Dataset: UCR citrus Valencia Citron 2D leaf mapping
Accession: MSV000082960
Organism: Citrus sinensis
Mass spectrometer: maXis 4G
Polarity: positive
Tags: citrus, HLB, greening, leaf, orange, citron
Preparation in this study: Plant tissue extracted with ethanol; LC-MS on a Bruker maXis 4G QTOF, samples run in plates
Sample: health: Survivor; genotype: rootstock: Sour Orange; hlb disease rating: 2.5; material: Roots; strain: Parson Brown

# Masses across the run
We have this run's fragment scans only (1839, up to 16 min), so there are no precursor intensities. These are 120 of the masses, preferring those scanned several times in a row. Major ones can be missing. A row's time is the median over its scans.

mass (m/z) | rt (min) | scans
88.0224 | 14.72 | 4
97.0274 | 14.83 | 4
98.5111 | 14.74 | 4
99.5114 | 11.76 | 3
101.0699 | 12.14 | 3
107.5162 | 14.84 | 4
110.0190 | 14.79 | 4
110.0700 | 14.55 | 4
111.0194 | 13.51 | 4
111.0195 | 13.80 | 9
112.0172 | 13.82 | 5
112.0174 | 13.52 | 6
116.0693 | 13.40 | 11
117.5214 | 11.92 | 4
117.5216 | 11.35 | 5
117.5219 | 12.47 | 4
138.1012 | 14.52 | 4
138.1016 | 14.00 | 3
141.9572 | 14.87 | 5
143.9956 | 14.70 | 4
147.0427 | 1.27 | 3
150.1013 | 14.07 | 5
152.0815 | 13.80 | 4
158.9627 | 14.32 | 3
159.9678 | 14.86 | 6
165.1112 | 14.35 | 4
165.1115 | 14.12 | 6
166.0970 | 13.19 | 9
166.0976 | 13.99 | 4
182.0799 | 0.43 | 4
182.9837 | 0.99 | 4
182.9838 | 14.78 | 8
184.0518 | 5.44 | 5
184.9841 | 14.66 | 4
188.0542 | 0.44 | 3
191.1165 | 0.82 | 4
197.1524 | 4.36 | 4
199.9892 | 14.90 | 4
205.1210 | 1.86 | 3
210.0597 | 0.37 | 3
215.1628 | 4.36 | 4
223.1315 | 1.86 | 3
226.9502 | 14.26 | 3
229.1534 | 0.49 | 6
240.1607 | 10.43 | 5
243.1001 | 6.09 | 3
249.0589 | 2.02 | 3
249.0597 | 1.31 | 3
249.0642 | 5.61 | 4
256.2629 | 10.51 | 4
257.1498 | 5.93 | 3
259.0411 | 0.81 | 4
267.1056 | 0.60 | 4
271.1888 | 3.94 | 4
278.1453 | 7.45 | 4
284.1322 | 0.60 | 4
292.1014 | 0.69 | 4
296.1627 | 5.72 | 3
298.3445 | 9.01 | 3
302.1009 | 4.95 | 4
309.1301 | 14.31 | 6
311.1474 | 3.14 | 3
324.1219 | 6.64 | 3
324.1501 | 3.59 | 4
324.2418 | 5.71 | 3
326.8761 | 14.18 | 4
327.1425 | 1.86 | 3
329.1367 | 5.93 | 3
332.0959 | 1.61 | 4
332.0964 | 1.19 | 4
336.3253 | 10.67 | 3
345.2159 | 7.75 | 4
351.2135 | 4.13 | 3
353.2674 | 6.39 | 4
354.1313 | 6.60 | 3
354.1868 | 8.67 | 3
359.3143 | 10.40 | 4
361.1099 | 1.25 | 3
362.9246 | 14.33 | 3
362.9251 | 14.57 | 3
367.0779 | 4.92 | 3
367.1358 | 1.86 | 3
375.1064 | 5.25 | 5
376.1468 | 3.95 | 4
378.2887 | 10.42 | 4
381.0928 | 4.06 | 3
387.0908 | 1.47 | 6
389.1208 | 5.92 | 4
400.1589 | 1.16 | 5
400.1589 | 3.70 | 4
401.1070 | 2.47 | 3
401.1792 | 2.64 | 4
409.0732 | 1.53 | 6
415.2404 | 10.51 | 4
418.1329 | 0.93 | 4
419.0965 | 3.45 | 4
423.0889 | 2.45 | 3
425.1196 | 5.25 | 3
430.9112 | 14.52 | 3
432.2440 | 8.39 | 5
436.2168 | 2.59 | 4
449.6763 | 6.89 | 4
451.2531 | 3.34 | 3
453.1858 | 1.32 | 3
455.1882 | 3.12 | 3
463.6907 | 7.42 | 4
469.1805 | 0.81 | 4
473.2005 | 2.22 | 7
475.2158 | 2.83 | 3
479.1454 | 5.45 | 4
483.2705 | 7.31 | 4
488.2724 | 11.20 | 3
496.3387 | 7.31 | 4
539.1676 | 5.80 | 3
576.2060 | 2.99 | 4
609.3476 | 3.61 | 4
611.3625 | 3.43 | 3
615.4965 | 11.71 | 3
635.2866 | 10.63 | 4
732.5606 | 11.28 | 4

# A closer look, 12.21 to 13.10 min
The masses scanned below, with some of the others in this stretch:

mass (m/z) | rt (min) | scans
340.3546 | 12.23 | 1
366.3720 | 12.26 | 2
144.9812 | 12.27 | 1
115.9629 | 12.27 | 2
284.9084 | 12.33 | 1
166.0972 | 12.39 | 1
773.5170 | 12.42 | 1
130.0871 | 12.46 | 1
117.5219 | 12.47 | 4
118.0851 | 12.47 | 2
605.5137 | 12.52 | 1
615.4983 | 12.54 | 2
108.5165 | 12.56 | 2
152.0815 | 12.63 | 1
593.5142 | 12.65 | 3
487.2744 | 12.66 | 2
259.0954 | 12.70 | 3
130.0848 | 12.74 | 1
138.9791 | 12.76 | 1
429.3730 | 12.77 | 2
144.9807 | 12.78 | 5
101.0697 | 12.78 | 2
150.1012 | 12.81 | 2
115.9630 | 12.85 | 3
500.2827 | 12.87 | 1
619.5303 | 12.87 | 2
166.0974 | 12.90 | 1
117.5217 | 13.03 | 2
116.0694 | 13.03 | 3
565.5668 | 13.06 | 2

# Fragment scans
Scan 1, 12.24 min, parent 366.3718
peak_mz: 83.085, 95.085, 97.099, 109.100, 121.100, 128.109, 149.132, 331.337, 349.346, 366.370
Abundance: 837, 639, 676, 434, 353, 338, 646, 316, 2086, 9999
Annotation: Ion formula C24H48NO+; adduct and structure open. Confidence 0.96.

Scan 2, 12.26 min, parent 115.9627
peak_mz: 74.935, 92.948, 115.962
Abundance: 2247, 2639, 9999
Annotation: Likely inorganic or metal-containing ion. A better scan would help confirm this. Confidence 0.78.

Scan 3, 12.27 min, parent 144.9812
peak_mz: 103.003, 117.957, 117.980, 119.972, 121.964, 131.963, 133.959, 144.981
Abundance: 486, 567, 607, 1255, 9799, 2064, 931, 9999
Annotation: Likely inorganic or metal-containing ion. Confidence 0.80.

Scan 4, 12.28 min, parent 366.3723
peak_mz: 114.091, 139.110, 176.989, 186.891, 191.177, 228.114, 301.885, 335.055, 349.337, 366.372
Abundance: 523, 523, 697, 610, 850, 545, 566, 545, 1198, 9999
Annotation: Best ion formula, uncertain: C24H48NO+. A better scan would help confirm this.

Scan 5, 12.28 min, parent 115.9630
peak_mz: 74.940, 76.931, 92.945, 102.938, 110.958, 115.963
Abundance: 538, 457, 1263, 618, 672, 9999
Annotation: Likely inorganic or metal-containing ion. Confidence 0.80.

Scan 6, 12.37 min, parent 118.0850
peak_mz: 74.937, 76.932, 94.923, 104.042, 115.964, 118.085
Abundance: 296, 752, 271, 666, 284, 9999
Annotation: Best ion formula, uncertain: C5H12NO2+.

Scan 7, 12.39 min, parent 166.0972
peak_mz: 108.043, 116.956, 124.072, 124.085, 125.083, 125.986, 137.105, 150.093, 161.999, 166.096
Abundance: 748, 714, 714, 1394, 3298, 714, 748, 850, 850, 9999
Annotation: Best ion formula, uncertain: C8H12N3O+. A better scan would help confirm this.

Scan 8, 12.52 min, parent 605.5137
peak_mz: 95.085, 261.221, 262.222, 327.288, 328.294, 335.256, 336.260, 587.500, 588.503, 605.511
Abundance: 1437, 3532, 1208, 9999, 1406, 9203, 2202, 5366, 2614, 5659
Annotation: Likely formula C38H68O5 ([M+H]+, ion C38H69O5+). Confidence 0.96. Likely class: Glycerolipids.

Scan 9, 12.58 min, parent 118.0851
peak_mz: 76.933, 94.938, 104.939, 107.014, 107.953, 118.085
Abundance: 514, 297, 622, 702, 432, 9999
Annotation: Best ion formula, uncertain: C5H12NO2+.

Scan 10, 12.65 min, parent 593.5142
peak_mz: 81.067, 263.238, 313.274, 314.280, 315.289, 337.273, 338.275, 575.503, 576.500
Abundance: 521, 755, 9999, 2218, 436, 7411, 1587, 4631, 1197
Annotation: Best ion formula, uncertain: C37H69O5+.

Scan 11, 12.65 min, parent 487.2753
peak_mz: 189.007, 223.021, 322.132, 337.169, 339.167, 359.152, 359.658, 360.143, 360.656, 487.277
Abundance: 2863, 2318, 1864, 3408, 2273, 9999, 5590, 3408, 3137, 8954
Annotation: Unassigned.

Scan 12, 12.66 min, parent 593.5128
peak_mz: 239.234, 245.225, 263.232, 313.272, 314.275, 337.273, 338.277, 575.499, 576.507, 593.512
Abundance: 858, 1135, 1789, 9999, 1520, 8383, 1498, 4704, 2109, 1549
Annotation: Best ion formula, uncertain: C37H69O5+.

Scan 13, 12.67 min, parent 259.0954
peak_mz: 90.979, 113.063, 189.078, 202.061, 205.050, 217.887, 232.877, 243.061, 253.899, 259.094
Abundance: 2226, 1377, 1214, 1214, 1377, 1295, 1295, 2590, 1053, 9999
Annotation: Best ion formula, uncertain: C15H15O4+.

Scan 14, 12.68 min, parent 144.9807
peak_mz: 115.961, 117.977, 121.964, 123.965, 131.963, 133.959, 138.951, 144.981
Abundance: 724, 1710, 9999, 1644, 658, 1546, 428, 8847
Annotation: Likely inorganic or metal-containing ion. Confidence 0.80.

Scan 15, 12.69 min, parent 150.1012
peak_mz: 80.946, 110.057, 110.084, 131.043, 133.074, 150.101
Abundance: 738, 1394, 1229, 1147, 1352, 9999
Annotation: Best ion formula, uncertain: C8H12N3+. A better scan would help confirm this.

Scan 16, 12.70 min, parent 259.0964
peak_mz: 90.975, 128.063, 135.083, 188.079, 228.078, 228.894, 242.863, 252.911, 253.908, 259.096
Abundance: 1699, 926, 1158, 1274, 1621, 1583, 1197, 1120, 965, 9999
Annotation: Best ion formula, uncertain: C15H15O4+. A better scan would help confirm this.

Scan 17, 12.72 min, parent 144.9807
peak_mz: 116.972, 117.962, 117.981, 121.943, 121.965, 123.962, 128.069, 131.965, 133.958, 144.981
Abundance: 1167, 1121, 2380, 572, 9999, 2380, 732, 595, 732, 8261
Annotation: Likely inorganic or metal-containing ion. Confidence 0.80.

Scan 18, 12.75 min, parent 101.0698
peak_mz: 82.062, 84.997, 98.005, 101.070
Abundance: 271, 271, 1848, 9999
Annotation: Best ion formula, uncertain: C4H9N2O+. A better scan would help confirm this.

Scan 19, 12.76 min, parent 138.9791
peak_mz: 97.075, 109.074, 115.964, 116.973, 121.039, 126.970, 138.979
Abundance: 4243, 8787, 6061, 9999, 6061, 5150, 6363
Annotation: Likely inorganic or metal-containing ion. A better scan would help confirm this. Confidence 0.72.

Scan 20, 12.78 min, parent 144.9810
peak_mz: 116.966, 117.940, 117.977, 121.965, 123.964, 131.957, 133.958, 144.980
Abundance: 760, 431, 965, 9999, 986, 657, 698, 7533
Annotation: Likely inorganic or metal-containing ion. Confidence 0.80.

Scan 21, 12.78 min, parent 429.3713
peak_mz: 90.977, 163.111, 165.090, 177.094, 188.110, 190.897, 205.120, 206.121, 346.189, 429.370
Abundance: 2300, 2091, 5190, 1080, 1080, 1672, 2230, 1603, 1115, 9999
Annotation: Best ion formula, uncertain: C29H49O2+.

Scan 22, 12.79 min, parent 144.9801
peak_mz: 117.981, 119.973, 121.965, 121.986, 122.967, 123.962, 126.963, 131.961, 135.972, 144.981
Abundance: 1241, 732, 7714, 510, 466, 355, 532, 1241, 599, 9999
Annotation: Likely inorganic or metal-containing ion. Confidence 0.80.

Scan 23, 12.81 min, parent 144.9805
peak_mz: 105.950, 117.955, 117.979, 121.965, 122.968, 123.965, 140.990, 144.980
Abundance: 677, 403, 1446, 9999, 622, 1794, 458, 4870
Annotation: Best ion formula, uncertain: C2H7ClO3P+. A better scan would help confirm this. Much of the strong signal is not assigned to this ion.

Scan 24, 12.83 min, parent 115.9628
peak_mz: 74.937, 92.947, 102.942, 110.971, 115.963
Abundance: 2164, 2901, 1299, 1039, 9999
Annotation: Likely inorganic or metal-containing ion. A better scan would help confirm this. Confidence 0.78.

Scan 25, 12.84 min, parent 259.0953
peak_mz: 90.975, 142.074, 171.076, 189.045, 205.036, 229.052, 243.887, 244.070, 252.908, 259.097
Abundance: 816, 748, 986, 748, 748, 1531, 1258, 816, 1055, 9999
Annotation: Ion formula C15H15O4+; adduct and structure open. A better scan would help confirm this.

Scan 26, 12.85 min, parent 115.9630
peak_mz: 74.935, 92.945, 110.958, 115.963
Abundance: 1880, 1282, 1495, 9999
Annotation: Likely inorganic or metal-containing ion. Confidence 0.80.

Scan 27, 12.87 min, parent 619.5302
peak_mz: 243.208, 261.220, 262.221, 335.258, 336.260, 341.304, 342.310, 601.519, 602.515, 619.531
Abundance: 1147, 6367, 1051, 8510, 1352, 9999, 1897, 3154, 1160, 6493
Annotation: Formula candidates: C39H71O5+, score 0.86. Top candidate: [M+H]+ of C39H70O5. Losses from the precursor: H2O to 601.519.

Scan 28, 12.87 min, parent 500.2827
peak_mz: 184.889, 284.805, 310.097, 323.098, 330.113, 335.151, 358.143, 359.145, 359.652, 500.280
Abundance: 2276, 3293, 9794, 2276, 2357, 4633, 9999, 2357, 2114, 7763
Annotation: No annotation.

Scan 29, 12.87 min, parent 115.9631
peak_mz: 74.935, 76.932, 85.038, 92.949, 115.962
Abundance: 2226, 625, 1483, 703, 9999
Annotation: Likely inorganic or metal-containing ion. A better scan would help confirm this. Confidence 0.78.

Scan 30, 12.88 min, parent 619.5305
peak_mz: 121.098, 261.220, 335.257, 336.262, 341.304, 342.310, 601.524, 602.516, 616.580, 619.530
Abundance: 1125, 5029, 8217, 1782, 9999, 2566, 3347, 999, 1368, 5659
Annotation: Likely formula C39H70O5 ([M+H]+, ion C39H71O5+). Confidence 0.96. Likely class: Glycerolipids.

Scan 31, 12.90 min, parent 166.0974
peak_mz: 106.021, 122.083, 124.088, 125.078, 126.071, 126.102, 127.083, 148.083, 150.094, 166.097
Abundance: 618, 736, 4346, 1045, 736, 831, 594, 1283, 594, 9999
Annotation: Best ion formula, uncertain: C8H12N3O+. A better scan would help confirm this.

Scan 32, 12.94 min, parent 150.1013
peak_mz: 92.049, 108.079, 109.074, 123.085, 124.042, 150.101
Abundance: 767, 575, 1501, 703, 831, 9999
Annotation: Best ion formula, uncertain: C8H12N3+. Confidence 0.89.

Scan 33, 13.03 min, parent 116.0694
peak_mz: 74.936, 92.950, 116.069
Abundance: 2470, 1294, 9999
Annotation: Best ion formula, uncertain: C5H10NO2+.

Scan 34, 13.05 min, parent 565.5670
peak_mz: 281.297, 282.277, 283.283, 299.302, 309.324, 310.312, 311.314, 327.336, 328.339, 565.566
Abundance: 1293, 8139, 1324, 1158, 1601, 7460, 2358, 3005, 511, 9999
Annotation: Likely N-[2-(hexadecanoylamino)ethyl]octadecanamide, CCCCCCCCCCCCCCCCCC(=O)NCCNC(=O)CCCCCCCCCCCCCCC or a close isomer (C36H72N2O2, [M+H]+). Confidence 0.72.

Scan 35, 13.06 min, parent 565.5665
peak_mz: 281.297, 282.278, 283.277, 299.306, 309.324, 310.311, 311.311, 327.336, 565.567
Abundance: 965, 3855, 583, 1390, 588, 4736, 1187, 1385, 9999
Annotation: Ion formula C36H73N2O2+; adduct and structure open. A better scan would help confirm this.

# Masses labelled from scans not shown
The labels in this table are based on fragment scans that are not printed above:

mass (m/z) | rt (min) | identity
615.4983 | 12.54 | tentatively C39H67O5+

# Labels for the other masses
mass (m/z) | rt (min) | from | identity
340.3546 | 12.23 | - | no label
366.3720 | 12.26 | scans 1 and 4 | C24H48NO+
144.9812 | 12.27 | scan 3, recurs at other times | probably an inorganic or metal-containing ion (perhaps background, or a peak's tail)
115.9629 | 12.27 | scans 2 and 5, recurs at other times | probably an inorganic or metal-containing ion (perhaps background, or a peak's tail)
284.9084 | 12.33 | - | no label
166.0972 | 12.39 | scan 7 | tentatively C8H12N3O+
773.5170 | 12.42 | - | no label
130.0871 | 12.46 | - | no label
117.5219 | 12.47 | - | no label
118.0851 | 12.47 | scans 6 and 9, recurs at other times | tentatively C5H12NO2+ (perhaps background, or a peak's tail)
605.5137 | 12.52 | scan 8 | probably C38H68O5 [M+H]+
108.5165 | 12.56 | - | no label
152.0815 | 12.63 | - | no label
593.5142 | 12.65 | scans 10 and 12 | tentatively C37H69O5+
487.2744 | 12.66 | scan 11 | no label
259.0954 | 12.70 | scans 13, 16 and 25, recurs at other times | tentatively C15H15O4+ (perhaps background, or a peak's tail)
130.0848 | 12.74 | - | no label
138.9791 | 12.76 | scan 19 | probably an inorganic or metal-containing ion
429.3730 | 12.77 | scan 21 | tentatively C29H49O2+
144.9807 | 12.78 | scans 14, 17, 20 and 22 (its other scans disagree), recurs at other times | probably an inorganic or metal-containing ion (perhaps background, or a peak's tail)
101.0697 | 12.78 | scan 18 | tentatively C4H9N2O+
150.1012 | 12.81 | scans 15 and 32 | tentatively C8H12N3+
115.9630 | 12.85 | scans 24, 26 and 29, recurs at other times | probably an inorganic or metal-containing ion (perhaps background, or a peak's tail)
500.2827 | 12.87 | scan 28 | no label
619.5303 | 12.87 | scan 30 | probably C39H70O5 [M+H]+
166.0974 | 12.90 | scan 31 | tentatively C8H12N3O+
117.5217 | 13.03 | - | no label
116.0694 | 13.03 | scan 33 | tentatively C5H10NO2+
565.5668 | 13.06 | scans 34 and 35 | likely N-[2-(hexadecanoylamino)ethyl]octadecanamide or an isomer, C36H72N2O2 [M+H]+, usually a lab contaminant